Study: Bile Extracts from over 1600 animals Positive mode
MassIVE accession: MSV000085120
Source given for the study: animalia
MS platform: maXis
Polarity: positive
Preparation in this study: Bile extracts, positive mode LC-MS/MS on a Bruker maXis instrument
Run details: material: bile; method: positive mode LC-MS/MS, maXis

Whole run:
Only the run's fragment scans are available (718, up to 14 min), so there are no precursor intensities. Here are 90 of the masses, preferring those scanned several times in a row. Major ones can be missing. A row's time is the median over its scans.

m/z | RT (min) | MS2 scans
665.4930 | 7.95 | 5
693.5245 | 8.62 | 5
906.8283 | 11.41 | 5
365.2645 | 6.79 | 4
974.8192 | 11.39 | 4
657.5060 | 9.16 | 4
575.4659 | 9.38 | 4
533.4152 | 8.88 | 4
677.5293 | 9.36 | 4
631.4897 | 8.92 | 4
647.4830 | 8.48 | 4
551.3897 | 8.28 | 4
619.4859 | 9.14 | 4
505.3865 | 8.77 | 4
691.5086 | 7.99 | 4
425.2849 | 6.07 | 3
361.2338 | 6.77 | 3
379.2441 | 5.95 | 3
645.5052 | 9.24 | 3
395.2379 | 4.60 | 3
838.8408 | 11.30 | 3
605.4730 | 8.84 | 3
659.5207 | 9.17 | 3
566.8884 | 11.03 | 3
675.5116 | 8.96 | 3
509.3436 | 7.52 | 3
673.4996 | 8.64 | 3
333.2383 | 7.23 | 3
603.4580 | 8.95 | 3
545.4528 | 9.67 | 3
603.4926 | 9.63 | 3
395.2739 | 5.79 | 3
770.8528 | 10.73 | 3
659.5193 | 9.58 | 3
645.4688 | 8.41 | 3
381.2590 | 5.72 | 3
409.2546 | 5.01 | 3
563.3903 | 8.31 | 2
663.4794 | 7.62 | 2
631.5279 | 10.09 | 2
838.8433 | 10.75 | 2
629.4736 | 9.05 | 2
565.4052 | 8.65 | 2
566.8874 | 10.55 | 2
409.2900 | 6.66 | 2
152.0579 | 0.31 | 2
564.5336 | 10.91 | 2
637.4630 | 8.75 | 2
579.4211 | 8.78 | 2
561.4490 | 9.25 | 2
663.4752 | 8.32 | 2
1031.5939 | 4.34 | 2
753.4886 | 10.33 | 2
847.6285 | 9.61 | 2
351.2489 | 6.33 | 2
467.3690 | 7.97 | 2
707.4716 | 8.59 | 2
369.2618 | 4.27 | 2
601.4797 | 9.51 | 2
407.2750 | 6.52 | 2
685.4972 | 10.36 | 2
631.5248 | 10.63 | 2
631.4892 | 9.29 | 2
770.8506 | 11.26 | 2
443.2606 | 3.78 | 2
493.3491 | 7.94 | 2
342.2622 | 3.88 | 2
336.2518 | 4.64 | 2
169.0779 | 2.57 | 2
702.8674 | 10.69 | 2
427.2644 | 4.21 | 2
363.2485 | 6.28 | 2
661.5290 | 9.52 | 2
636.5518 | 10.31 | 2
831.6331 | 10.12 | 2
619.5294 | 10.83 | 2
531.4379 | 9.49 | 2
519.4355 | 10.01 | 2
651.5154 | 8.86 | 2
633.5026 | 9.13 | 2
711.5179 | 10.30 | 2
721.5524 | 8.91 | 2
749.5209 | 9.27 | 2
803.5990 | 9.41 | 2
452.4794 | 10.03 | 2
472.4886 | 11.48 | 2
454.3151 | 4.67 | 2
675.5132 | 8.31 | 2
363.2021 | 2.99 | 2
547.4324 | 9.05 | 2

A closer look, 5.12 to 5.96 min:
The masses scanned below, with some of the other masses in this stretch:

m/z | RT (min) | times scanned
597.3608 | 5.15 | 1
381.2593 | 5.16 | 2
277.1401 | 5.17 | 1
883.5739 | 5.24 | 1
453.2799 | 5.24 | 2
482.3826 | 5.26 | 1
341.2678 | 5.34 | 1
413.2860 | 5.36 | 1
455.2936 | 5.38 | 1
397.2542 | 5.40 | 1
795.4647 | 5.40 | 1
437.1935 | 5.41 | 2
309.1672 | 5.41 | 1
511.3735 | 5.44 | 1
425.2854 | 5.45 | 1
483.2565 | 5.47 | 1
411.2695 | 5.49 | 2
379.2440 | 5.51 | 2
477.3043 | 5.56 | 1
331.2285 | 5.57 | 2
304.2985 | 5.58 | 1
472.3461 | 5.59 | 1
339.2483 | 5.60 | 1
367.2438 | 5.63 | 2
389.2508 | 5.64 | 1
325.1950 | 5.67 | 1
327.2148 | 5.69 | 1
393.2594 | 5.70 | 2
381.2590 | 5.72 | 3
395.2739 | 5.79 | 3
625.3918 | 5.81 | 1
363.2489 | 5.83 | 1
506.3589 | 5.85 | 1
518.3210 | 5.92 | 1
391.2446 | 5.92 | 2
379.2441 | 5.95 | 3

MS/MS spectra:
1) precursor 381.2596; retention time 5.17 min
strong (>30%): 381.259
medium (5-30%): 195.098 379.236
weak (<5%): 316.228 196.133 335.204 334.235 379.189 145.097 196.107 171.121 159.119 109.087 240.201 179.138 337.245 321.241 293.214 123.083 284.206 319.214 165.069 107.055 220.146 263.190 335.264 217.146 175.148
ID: Ion formula probably C20H38NaO5+. This ion alone may not settle the call.

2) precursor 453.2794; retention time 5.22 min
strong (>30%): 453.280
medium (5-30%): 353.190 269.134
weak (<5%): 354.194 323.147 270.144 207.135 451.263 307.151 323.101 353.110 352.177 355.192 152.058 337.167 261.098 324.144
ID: Not annotated.

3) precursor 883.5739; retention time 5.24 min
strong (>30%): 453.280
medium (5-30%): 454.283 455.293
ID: Ion formula probably C50H84KO10+. This ion alone may not settle the call. (p = 0.65)

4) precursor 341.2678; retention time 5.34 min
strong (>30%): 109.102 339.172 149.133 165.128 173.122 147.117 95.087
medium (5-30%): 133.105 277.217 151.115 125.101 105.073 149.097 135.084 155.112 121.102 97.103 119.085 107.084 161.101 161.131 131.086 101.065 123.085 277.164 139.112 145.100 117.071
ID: Ion formula probably C20H37O4+. (p = 0.84).
Annotated peaks:
95.087 = C7H11+
109.102 = C8H13+
117.071 = C9H9+
119.085 = C9H11+
121.102 = C9H13+
131.086 = C10H11+
139.112 = C9H15O+
145.100 = C11H13+
147.117 = C11H15+
149.097 = C10H13O+
149.133 = C11H17+
161.131 = C12H17+
165.128 = C11H17O+
277.217 = C18H29O2+

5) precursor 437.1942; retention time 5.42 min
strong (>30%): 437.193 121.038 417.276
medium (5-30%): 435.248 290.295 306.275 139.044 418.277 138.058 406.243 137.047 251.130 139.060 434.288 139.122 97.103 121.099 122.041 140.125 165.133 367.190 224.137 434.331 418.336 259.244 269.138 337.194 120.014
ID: Ion formula probably C24H30NaO6+. A better scan would help confirm this.

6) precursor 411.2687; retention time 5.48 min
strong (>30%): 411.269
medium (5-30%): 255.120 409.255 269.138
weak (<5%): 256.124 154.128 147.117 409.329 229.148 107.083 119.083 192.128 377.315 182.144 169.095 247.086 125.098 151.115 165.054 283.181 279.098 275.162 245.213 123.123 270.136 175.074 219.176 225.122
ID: Ion formula probably C19H41NO6P+. The selected precursor is its M+1 isotope peak.

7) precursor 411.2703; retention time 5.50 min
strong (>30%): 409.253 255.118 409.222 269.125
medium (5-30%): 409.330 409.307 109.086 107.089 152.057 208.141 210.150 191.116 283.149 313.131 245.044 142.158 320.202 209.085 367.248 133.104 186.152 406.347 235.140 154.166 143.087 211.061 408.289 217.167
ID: Ion formula probably C19H41NO6P+. The selected precursor is its M+1 isotope peak.

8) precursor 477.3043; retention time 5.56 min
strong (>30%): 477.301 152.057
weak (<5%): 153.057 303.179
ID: Ion formula probably C24H45O9+. This ion alone may not settle the call.

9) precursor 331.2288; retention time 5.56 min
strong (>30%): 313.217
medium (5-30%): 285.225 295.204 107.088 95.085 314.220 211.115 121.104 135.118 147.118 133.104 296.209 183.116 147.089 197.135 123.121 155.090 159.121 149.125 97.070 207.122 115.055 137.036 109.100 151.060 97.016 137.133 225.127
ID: Ranked ion formulas (unconfirmed): C18H35O3S+ 0.46. Losses from the precursor: H2O to 313.217, CH2O2 to 285.225. Low-mass fragments fit 137.133 C10H17+, 115.055 C9H7+.

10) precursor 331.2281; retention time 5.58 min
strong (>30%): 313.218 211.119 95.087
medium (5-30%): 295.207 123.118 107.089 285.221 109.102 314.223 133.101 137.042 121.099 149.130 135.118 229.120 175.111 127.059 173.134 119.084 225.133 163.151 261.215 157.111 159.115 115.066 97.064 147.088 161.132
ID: Losses from the precursor: H2O to 313.218, 2 H2O to 295.207, CH2O2 to 285.221. Low-mass fragments fit 135.118 C10H15+, 133.101 C10H13+, 123.118 C9H15+, 109.102 C8H13+, 95.087 C7H11+.

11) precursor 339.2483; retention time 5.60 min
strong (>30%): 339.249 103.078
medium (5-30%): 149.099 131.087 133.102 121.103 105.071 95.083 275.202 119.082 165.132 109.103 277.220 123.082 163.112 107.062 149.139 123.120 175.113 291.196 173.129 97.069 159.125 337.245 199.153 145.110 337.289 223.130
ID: Low-mass fragments fit 149.139 C5H17N4O+, 133.102 C10H13+, 123.082 C8H11O+.

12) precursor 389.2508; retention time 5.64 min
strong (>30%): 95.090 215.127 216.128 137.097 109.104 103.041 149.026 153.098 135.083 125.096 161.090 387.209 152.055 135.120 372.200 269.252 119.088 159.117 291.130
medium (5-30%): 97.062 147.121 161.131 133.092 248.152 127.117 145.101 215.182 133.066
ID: Low-mass fragments fit 161.090 C6H13N2O3+, 159.117 C12H15+.

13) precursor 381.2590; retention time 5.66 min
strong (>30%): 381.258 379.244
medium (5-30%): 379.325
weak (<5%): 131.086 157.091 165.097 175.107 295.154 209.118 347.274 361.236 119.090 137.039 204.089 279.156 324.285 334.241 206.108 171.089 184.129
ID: The ion is C20H38NaO5+. This ion alone may not settle the call.

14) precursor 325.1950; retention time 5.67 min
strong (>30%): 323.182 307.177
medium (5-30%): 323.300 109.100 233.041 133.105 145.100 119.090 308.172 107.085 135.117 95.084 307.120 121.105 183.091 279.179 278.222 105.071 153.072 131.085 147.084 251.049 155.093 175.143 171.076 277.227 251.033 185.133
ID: Low-mass fragments fit 135.117 C10H15+, 105.071 C8H9+.

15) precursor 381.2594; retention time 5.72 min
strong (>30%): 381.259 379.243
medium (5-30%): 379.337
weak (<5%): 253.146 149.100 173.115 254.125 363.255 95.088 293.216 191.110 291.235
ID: Ion formula probably C20H38NaO5+. This ion alone may not settle the call.

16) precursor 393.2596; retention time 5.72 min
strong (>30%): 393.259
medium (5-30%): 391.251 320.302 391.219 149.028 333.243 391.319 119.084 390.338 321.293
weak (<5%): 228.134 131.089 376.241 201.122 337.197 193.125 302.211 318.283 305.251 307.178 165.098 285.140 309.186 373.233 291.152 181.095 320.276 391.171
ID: The ion is C21H38NaO5+. This ion alone may not settle the call.

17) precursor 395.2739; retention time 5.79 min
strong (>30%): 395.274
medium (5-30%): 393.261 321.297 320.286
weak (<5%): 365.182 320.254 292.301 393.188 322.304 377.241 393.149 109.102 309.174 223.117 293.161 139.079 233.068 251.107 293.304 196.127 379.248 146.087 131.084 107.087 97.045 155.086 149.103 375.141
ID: Low-mass fragments fit 155.086 C12H11+, 109.102 C8H13+, 107.087 C8H11+.

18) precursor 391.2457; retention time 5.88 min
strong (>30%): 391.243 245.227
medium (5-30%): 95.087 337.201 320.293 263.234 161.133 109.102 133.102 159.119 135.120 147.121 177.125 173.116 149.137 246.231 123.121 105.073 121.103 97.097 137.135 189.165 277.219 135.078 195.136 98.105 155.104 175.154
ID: Low-mass fragments fit 133.102 C10H13+, 109.102 C8H13+, 95.087 C7H11+.

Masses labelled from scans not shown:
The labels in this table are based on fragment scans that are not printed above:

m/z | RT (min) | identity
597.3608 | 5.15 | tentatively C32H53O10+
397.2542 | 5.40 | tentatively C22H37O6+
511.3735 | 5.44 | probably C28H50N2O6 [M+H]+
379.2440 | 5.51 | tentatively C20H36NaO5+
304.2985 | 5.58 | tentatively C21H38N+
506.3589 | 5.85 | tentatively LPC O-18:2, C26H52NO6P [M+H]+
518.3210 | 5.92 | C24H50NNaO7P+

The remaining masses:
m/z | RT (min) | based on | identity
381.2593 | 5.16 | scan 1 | tentatively C20H38NaO5+
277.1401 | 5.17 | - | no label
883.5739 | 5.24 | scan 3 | tentatively C50H84KO10+
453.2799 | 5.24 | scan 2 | no label
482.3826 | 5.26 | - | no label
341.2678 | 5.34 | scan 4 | tentatively C20H37O4+
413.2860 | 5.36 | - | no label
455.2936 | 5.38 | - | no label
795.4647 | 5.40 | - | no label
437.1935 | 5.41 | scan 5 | tentatively C24H30NaO6+
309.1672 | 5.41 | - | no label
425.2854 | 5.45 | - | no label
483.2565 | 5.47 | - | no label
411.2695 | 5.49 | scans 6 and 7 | perhaps an isotope peak of C19H41NO6P+
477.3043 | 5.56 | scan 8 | tentatively C24H45O9+
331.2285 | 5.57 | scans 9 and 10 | no label
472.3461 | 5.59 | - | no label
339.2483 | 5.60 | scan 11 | no label
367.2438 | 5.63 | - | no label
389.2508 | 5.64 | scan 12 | no label
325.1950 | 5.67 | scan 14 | no label
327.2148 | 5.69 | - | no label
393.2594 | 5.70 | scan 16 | probably C21H38NaO5+
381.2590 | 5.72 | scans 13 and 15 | probably C20H38NaO5+
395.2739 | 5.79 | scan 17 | no label
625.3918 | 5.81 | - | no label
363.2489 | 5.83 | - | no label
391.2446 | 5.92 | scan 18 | no label
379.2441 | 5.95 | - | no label